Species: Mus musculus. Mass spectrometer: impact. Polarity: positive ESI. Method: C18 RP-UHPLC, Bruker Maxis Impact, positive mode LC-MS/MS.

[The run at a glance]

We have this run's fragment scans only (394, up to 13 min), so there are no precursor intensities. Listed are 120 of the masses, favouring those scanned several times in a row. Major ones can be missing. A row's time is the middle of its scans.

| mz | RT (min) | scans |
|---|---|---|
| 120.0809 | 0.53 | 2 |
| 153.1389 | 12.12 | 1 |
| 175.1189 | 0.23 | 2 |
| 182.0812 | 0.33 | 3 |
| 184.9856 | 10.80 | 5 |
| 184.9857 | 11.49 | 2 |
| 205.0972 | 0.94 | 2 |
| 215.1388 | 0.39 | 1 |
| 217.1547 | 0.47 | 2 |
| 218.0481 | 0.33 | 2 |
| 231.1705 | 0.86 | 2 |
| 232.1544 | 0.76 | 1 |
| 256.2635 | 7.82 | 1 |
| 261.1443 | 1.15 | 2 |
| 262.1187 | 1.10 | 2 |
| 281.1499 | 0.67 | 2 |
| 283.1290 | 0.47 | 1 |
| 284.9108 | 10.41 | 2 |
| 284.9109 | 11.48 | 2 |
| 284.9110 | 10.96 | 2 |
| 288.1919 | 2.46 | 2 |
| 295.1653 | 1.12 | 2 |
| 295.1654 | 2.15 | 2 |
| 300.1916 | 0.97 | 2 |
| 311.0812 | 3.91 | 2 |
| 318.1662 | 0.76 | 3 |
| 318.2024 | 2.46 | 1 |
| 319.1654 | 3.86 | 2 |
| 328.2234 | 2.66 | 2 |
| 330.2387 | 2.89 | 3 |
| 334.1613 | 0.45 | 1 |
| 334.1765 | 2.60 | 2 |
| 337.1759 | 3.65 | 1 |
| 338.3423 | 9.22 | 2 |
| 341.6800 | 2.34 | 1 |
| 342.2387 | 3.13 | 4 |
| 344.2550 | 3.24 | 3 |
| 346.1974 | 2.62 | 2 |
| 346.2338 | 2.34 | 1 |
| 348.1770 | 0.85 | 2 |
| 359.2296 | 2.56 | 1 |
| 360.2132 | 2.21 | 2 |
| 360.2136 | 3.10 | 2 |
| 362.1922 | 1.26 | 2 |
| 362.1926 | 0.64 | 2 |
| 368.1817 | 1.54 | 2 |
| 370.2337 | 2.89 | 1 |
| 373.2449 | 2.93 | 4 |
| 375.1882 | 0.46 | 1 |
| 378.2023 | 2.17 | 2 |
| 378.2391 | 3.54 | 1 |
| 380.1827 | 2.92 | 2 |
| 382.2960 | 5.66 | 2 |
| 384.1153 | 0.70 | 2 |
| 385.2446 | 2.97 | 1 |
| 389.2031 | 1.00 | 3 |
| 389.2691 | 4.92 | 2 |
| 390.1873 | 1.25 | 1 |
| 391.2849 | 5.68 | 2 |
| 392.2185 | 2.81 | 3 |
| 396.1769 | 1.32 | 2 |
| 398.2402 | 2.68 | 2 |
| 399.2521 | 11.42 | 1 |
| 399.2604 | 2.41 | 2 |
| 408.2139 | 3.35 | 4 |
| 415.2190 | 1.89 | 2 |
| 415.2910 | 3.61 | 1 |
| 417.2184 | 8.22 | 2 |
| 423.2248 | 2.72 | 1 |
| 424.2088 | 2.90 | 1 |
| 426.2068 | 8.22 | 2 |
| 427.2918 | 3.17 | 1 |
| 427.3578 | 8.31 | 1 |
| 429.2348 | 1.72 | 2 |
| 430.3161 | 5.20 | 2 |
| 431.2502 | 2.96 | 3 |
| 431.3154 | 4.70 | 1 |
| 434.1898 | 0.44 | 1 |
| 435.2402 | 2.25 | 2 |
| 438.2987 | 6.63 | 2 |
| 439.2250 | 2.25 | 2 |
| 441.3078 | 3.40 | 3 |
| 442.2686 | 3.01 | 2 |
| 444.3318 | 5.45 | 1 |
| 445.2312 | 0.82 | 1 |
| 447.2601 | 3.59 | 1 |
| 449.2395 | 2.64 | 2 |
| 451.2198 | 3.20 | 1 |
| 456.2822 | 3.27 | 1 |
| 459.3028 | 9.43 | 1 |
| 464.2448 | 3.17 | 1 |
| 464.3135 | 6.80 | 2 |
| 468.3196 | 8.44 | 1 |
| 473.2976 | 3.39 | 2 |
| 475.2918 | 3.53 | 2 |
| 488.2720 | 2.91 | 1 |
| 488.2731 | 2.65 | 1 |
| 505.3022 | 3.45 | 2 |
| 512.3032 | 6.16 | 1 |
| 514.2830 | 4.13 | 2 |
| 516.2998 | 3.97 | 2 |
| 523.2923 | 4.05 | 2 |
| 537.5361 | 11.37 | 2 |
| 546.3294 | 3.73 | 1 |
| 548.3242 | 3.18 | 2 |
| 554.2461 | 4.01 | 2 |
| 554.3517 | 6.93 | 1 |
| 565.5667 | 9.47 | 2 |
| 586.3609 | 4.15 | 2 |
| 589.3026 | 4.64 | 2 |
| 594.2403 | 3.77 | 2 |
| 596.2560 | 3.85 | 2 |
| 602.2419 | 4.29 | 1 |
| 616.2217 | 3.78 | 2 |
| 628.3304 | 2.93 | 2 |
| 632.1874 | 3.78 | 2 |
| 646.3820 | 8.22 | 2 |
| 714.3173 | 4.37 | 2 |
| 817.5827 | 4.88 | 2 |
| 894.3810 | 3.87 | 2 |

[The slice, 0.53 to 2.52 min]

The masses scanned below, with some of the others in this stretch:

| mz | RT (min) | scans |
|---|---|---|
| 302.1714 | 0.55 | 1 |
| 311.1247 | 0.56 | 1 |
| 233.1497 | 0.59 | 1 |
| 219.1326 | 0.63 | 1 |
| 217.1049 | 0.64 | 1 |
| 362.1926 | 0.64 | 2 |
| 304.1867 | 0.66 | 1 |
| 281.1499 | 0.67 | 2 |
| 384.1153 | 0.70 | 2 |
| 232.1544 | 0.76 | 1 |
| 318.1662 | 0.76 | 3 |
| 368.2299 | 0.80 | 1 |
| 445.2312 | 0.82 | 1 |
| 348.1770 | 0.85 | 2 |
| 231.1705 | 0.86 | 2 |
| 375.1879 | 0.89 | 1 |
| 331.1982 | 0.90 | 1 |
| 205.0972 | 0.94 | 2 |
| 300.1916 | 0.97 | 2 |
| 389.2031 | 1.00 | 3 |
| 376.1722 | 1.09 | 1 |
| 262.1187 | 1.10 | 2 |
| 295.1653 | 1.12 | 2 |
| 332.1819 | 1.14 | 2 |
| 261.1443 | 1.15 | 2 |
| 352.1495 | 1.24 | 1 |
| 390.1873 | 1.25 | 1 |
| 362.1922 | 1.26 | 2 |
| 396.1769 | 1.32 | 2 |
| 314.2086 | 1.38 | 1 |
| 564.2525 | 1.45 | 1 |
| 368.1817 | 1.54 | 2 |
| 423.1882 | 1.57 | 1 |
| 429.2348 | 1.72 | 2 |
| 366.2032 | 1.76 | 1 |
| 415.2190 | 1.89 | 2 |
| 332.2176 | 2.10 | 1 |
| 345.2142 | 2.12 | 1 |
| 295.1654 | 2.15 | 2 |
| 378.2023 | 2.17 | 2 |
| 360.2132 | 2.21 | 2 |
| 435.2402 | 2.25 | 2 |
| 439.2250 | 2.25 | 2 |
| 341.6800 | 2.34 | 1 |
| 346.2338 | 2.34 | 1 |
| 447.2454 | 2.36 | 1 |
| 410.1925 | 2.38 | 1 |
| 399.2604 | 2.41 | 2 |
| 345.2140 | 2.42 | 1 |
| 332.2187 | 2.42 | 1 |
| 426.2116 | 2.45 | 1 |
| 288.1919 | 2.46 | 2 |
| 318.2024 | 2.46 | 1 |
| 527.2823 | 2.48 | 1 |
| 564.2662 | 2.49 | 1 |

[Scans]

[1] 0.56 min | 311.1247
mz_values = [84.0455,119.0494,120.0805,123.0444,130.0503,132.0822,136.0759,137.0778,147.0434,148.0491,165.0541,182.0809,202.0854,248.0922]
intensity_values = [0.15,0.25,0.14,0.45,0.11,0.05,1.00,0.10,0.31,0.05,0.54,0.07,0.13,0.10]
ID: Tentative: Glutamyltyrosine (C14H18N2O6, [M+H]+), NC(CCC(=O)NC(Cc1ccc(O)cc1)C(=O)O)C(=O)O, or a close isomer. Compound class: Organic acids and derivatives / Carboxylic acids and derivatives.

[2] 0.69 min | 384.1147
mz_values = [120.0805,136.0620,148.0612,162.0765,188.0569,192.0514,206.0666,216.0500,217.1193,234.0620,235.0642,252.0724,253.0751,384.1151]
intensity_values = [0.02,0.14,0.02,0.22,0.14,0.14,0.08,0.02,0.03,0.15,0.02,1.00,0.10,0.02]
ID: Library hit: S-N6-succinyladenosine; C14H17N5O8; [M+H]+; O=C(O)CC(Nc1ncnc2c1ncn2C1OC(CO)C(O)C1O)C(=O)O. Compound class: Nucleosides, nucleotides, and analogues > Purine nucleosides.

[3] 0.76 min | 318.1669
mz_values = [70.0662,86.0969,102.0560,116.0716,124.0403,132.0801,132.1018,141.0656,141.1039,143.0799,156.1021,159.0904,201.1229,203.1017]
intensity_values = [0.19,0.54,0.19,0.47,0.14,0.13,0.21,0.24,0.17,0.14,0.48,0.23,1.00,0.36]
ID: C13H24N3O6+; most likely C13H23N3O6 as [M+H]+. No structure assigned. Estimated probability 0.97.
Structure candidates for C13H23N3O6 [M+H]+, most likely first:
  Asp-Leu-Ala, CC(C)CC(NC(=O)C(N)CC(=O)O)C(=O)NC(C)C(=O)O 7%
  Asp-Ile-Ala, CCC(C)C(NC(=O)C(N)CC(=O)O)C(=O)NC(C)C(=O)O 5%
  something else 88%

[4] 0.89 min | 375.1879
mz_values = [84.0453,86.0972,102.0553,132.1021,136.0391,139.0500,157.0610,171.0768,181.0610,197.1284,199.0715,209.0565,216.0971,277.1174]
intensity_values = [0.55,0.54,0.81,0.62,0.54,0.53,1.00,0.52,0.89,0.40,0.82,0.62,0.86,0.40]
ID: C15H27N4O7+; most likely C15H26N4O7 as [M+H]+. No structure assigned. Estimated probability 0.98.
Structure candidates for C15H26N4O7 [M+H]+, most likely first:
  Asn-Glu-Leu, CC(C)CC(NC(=O)C(CCC(=O)O)NC(=O)C(N)CC(N)=O)C(=O)O 13%
  Asn-Glu-Ile, CCC(C)C(NC(=O)C(CCC(=O)O)NC(=O)C(N)CC(N)=O)C(=O)O 9%
  something else 78%

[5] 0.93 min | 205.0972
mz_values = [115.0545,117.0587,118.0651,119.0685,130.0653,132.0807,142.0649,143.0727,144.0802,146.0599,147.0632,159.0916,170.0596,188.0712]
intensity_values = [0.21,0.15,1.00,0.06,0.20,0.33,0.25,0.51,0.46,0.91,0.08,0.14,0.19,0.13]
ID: Neutral formula C11H12N2O2 ([M+H]+); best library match Tryptophan, SMILES NC(Cc1c[nH]c2ccccc12)C(=O)O.

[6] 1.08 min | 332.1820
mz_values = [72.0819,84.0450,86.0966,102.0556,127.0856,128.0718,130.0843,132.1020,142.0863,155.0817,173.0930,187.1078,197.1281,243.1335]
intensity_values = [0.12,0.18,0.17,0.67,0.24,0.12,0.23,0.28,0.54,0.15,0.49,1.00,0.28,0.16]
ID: C14H26N3O6+; most likely C14H25N3O6 as [M+H]+. No structure assigned. Estimated probability 0.96.
Structure candidates for C14H25N3O6 [M+H]+, most likely first:
  Glu-Ala-Ile, CCC(C)C(NC(=O)C(C)NC(=O)C(N)CCC(=O)O)C(=O)O 8%
  Glu-Ala-Leu, CC(C)CC(NC(=O)C(C)NC(=O)C(N)CCC(=O)O)C(=O)O 3%
  something else 89%

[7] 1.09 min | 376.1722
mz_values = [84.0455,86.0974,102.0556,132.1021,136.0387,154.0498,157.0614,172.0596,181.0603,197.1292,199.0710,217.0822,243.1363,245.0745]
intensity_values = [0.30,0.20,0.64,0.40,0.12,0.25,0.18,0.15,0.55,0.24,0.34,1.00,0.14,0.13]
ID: C15H26N3O8+; most likely C15H25N3O8 as [M+H]+. No structure assigned. Estimated probability 0.96. Class: Polypeptides.
Structure candidates for C15H25N3O8 [M+H]+, most likely first:
  Asp-Glu-Leu, CC(C)CC(NC(=O)C(CCC(=O)O)NC(=O)C(N)CC(=O)O)C(=O)O 10%
  Asp-Glu-Ile, CCC(C)C(NC(=O)C(CCC(=O)O)NC(=O)C(N)CC(=O)O)C(=O)O 7%
  Glu-Asp-Ile, CCC(C)C(NC(=O)C(CC(=O)O)NC(=O)C(N)CCC(=O)O)C(=O)O 4%
  something else 79%

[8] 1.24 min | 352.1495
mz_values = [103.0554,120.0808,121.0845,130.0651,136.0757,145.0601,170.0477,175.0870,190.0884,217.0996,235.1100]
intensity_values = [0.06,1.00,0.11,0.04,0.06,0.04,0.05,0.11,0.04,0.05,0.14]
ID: C16H22N3O6+; most likely C16H21N3O6 as [M+H]+. No structure assigned. Estimated probability 0.90.

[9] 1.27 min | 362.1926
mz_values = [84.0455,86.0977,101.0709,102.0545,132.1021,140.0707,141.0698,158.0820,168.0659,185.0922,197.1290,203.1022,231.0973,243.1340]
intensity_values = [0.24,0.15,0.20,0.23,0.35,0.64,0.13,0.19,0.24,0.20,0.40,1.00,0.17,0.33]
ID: C15H28N3O7+; most likely C15H27N3O7 as [M+H]+. No structure assigned. Estimated probability 0.95.
Structure candidates for C15H27N3O7 [M+H]+, most likely first:
  Thr-Glu-Leu, CC(C)CC(NC(=O)C(CCC(=O)O)NC(=O)C(N)C(C)O)C(=O)O 16%
  Thr-Glu-Ile, CCC(C)C(NC(=O)C(CCC(=O)O)NC(=O)C(N)C(C)O)C(=O)O 14%
  something else 70%

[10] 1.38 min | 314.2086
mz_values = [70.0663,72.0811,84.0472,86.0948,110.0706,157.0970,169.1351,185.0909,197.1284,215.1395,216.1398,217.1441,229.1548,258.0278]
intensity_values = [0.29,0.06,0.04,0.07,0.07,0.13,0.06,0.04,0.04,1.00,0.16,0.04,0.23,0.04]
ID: C15H28N3O4+; most likely C15H27N3O4 as [M+H]+. No structure assigned. Estimated probability 0.99.
Structure candidates for C15H27N3O4 [M+H]+, most likely first:
  Val-Pro-Val, CC(C)C(N)C(=O)N1CCCC1C(=O)NC(C(=O)O)C(C)C 22%
  Pro-Val-Val, CC(C)C(NC(=O)C(NC(=O)C1CCCN1)C(C)C)C(=O)O 6%
  something else 72%

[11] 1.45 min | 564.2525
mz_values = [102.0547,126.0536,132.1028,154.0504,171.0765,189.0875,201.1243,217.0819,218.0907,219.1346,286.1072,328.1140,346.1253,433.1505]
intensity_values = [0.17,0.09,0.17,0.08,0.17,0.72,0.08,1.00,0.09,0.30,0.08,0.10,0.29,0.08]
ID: Low-mass fragments fit 171.0765 C7H11N2O3+, 154.0504 C7H8NO3+, 102.0547 C4H8NO2+.

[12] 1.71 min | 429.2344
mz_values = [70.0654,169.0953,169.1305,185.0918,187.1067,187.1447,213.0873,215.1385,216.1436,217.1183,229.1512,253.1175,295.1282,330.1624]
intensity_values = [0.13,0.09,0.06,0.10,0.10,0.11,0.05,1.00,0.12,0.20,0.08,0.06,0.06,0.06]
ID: C19H33N4O7+; most likely C19H32N4O7 as [M+H]+. No structure assigned. Estimated probability 0.99.
Structure candidates for C19H32N4O7 [M+H]+, most likely first:
  CC(C)C(N)C(=O)NC(CC(=O)O)C(=O)N1CCCC1C(=O)NC(C(=O)O)C(C)C (in silico) 16%
  something else 84%

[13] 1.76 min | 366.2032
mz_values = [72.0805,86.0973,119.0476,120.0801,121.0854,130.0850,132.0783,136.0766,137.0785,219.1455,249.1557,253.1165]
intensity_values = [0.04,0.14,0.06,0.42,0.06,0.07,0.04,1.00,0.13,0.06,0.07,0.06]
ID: C18H28N3O5+; most likely C18H27N3O5 as [M+H]+. No structure assigned. Estimated probability 0.94.

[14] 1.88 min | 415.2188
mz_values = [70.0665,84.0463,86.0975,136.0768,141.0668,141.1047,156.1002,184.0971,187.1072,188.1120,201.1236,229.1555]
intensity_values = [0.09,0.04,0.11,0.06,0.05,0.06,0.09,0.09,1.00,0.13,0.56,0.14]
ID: C18H31N4O7+; most likely C18H30N4O7 as [M+H]+. No structure assigned. Estimated probability 0.99.
Structure candidates for C18H30N4O7 [M+H]+, most likely first:
  CCC(C)C(NC(=O)C(N)CC(=O)O)C(=O)N1CCCC1C(=O)NC(C)C(=O)O (in silico) 8%
  CC(C)CC(NC(=O)C(N)CC(=O)O)C(=O)N1CCCC1C(=O)NC(C)C(=O)O (in silico) 4%
  something else 88%

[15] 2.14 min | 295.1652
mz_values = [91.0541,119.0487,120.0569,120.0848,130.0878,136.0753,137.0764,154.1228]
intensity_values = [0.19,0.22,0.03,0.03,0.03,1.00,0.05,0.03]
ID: C15H22N2O4, seen as [M+H]+. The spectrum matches H-Tyr-Leu-OH, C(=O)(O)C(CC(C)C)NC(=O)C(N)Cc1ccc(O)cc1 (MSI level 2). The isomer H-Tyr-Ile-OH (CCC(C)C(NC(=O)C(N)Cc1ccc(O)cc1)C(=O)O) fits about as well. Class: Organic acids and derivatives > Carboxylic acids and derivatives.

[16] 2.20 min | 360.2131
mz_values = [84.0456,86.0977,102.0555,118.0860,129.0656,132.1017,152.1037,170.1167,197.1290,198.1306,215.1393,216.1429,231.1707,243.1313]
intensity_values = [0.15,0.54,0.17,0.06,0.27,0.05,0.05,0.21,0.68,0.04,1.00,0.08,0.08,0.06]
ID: C16H30N3O6+; most likely C16H29N3O6 as [M+H]+. No structure assigned. Estimated probability 1.00.
Structure candidates for C16H29N3O6 [M+H]+, most likely first:
  Glu-Ile-Val, CCC(C)C(NC(=O)C(N)CCC(=O)O)C(=O)NC(C(=O)O)C(C)C 12%
  Glu-Leu-Val, CC(C)CC(NC(=O)C(N)CCC(=O)O)C(=O)NC(C(=O)O)C(C)C 8%
  something else 80%

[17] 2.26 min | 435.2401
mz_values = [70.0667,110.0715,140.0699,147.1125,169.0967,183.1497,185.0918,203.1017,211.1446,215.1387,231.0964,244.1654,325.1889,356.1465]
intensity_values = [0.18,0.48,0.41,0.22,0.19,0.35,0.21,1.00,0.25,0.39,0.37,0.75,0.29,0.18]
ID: Low-mass fragments fit 147.1125 C6H15N2O2+, 110.0715 C5H8N3+.

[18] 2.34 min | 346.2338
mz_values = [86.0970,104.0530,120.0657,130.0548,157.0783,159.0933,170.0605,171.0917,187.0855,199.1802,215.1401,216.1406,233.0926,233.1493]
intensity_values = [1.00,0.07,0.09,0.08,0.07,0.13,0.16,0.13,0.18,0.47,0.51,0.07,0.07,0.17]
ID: Tentative composition C16H32N3O5+. Estimated probability 0.81.
Structure candidates for C16H31N3O5 [M+H]+, most likely first:
  Leu-Thr-Leu, CC(C)CC(N)C(=O)NC(C(=O)NC(CC(C)C)C(=O)O)C(C)O 13%
  Leu-Leu-Thr, CC(C)CC(N)C(=O)NC(CC(C)C)C(=O)NC(C(=O)O)C(C)O 12%
  Ile-Ile-Thr, CCC(C)C(N)C(=O)NC(C(=O)NC(C(=O)O)C(C)O)C(C)CC 8%
  Leu-Ile-Thr, CCC(C)C(NC(=O)C(N)CC(C)C)C(=O)NC(C(=O)O)C(C)O 6%
  Ile-Thr-Leu, CCC(C)C(N)C(=O)NC(C(=O)NC(CC(C)C)C(=O)O)C(C)O 4%
  something else 57%

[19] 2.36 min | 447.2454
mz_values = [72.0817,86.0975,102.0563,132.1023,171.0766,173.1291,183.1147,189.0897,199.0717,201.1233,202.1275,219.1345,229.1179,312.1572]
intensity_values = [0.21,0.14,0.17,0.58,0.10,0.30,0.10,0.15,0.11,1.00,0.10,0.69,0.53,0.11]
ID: C19H35N4O8+; most likely C19H34N4O8 as [M+H]+. No structure assigned. Estimated probability 0.99.

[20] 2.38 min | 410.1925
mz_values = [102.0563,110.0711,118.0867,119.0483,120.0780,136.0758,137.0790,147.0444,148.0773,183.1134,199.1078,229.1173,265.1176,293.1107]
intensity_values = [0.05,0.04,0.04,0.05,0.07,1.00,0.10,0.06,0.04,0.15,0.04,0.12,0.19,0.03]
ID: [M+H]+ of C19H27N3O7; a weak lead is Tyr-Glu-Val, CC(C)C(NC(=O)C(CCC(=O)O)NC(=O)C(N)Cc1ccc(O)cc1)C(=O)O or something close to it. Estimated probability 0.52. Class: Carboxylic acids and derivatives.
Structure candidates for C19H27N3O7 [M+H]+, most likely first:
  Tyr-Glu-Val, CC(C)C(NC(=O)C(CCC(=O)O)NC(=O)C(N)Cc1ccc(O)cc1)C(=O)O 9%
  Glu-Tyr-Val, CC(C)C(NC(=O)C(Cc1ccc(O)cc1)NC(=O)C(N)CCC(=O)O)C(=O)O 4%
  something else 87%

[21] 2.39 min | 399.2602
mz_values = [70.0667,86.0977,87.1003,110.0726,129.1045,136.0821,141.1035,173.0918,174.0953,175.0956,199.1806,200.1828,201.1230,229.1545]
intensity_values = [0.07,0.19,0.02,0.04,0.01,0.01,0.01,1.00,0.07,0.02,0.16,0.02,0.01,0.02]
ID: C19H35N4O5+; most likely C19H34N4O5 as [M+H]+. No structure assigned. Estimated probability 0.98.

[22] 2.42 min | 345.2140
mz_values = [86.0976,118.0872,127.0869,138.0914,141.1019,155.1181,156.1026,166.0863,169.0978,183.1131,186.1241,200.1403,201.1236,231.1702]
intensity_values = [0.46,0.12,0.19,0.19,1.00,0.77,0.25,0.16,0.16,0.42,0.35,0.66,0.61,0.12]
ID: C15H29N4O5+; most likely C15H28N4O5 as [M+H]+. No structure assigned. Estimated probability 0.94.
Structure candidates for C15H28N4O5 [M+H]+, most likely first:
  Asn-Leu-Val, CC(C)CC(NC(=O)C(N)CC(N)=O)C(=O)NC(C(=O)O)C(C)C 15%
  Asn-Ile-Val, CCC(C)C(NC(=O)C(N)CC(N)=O)C(=O)NC(C(=O)O)C(C)C 11%
  something else 74%

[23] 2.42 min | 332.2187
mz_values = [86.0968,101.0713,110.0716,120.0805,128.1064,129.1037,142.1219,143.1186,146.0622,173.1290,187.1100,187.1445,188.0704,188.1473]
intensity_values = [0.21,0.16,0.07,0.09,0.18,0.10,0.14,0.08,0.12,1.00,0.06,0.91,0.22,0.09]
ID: C15H30N3O5+; most likely C15H29N3O5 as [M+H]+. No structure assigned. Estimated probability 0.97.
Structure candidates for C15H29N3O5 [M+H]+, most likely first:
  Thr-Val-Ile, CCC(C)C(NC(=O)C(NC(=O)C(N)C(C)O)C(C)C)C(=O)O 19%
  Thr-Val-Leu, CC(C)CC(NC(=O)C(NC(=O)C(N)C(C)O)C(C)C)C(=O)O 17%
  something else 64%

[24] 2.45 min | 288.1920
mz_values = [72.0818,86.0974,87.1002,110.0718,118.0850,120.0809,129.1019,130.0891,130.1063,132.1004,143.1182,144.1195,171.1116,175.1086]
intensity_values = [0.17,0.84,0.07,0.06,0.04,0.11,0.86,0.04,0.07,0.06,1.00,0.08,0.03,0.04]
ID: C13H26N3O4+; most likely C13H25N3O4 as [M+H]+. No structure assigned. A better scan would help confirm this. Estimated probability 0.71.
Structure candidates for C13H25N3O4 [M+H]+, most likely first:
  Gly-Val-Leu, CC(C)CC(NC(=O)C(NC(=O)CN)C(C)C)C(=O)O 8%
  Gly-Val-Ile, CCC(C)C(NC(=O)C(NC(=O)CN)C(C)C)C(=O)O 5%
  Gly-Ile-Val, CCC(C)C(NC(=O)CN)C(=O)NC(C(=O)O)C(C)C 4%
  something else 83%

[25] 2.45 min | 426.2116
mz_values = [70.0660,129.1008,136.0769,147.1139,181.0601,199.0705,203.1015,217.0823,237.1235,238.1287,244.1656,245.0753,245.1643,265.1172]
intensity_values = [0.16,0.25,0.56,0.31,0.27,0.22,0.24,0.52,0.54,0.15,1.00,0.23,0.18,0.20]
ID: Unassigned.

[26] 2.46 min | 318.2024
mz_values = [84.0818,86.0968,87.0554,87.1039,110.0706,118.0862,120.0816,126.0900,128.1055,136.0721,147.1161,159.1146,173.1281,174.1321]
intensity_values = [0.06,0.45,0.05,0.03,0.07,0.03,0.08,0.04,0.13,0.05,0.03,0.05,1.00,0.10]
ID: C14H28N3O5+; most likely C14H27N3O5 as [M+H]+. No structure assigned. Estimated probability 0.96. Class: Carboxylic acids and derivatives.
Structure candidates for C14H27N3O5 [M+H]+, most likely first:
  Ser-Leu-Val, CC(C)CC(NC(=O)C(N)CO)C(=O)NC(C(=O)O)C(C)C 19%
  Ser-Ile-Val, CCC(C)C(NC(=O)C(N)CO)C(=O)NC(C(=O)O)C(C)C 11%
  something else 70%

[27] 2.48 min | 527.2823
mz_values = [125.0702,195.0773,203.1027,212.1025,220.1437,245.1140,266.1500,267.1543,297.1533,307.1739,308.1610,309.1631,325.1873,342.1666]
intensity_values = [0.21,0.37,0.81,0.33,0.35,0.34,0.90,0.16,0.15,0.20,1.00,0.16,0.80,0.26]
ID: C23H39N6O8+; most likely C23H38N6O8 as [M+H]+. No structure assigned. Estimated probability 0.91.
Structure candidates for C23H38N6O8 [M+H]+, most likely first:
  CC(C)CC(NC(=O)C1CCCN1C(=O)C(N)CC(N)=O)C(=O)N1CCCC1C(=O)NC(CO)C(=O)O (in silico) 7%
  CCC(C)C(NC(=O)C1CCCN1C(=O)C(N)CC(N)=O)C(=O)N1CCCC1C(=O)NC(CO)C(=O)O (in silico) 4%
  something else 89%

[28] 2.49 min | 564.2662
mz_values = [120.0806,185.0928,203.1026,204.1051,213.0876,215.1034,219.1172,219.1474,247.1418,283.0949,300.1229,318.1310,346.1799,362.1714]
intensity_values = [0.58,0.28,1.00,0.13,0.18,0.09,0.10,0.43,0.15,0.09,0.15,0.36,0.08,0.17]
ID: Tentative composition C26H38N5O9+. Estimated probability 0.79.
Structure candidates for C26H37N5O9 [M+H]+, most likely first:
  CC(C)C(N)C(=O)NC(Cc1ccccc1)C(=O)NC(CC(=O)O)C(=O)N1CCCC1C(=O)NC(CO)C(=O)O (in silico) 12%
  something else 88%

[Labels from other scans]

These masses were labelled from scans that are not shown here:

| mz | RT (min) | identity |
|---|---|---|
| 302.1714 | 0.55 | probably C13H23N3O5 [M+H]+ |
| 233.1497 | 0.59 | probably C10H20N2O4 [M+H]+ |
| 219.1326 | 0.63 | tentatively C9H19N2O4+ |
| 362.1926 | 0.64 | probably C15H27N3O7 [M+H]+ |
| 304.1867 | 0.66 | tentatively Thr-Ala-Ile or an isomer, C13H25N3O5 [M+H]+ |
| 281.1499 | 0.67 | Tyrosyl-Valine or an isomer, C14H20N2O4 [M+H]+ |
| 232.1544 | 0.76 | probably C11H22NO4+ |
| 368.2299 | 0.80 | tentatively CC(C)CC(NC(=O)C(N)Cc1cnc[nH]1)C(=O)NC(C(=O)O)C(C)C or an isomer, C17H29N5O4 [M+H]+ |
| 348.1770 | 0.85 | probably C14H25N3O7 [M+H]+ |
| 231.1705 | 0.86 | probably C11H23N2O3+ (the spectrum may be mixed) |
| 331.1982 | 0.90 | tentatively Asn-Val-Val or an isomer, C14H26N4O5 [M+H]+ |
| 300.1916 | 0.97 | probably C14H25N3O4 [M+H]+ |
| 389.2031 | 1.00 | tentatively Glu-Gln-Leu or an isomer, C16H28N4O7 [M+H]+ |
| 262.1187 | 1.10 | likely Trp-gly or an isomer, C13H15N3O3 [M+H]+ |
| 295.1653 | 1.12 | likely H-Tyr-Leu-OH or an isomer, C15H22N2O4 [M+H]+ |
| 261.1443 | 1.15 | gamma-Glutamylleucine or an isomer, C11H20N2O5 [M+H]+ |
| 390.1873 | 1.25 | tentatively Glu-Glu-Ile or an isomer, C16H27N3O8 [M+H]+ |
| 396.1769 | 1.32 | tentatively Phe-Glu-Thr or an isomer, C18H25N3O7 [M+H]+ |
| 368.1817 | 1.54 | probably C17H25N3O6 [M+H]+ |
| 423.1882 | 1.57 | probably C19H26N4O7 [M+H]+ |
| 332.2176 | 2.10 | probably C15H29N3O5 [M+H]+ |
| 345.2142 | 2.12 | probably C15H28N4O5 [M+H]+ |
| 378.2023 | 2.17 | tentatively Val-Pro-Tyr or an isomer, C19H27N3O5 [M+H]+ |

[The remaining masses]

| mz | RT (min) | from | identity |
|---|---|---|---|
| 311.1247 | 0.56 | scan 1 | tentatively Glutamyltyrosine or an isomer, C14H18N2O6 [M+H]+ |
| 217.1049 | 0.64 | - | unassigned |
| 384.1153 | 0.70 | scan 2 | putatively S-N6-succinyladenosine, C14H17N5O8 [M+H]+ |
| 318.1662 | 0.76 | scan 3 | probably C13H23N3O6 [M+H]+ |
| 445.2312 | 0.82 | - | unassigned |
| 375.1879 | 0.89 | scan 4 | probably C15H26N4O7 [M+H]+ |
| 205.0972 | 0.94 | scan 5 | putatively Tryptophan, C11H12N2O2 [M+H]+ |
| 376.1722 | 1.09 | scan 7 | probably C15H25N3O8 [M+H]+ |
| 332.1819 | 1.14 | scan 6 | probably C14H25N3O6 [M+H]+ |
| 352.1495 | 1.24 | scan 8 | probably C16H21N3O6 [M+H]+ |
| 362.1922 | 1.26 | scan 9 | probably C15H27N3O7 [M+H]+ |
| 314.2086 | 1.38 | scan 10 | probably C15H27N3O4 [M+H]+ |
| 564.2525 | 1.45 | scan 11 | unassigned |
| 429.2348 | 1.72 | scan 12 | probably C19H32N4O7 [M+H]+ |
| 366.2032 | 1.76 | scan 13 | probably C18H27N3O5 [M+H]+ |
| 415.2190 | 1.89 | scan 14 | probably C18H30N4O7 [M+H]+ |
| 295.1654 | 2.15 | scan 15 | putatively H-Tyr-Leu-OH or an isomer, C15H22N2O4 [M+H]+ |
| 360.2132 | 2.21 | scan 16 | probably C16H29N3O6 [M+H]+ |
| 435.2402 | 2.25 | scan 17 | unassigned |
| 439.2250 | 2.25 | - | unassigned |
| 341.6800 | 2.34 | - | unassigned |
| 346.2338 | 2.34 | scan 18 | tentatively C16H32N3O5+ |
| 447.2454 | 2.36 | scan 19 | probably C19H34N4O8 [M+H]+ |
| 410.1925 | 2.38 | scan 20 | tentatively Tyr-Glu-Val or an isomer, C19H27N3O7 [M+H]+ |
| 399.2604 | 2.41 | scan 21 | probably C19H34N4O5 [M+H]+ |
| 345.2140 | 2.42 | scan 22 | probably C15H28N4O5 [M+H]+ |
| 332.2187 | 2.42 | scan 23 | probably C15H29N3O5 [M+H]+ |
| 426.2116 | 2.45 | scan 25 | unassigned |
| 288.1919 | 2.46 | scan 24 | probably C13H25N3O4 [M+H]+ |
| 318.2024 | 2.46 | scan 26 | probably C14H27N3O5 [M+H]+ |
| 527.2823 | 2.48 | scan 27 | probably C23H38N6O8 [M+H]+ |
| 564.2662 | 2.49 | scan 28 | tentatively C26H38N5O9+ |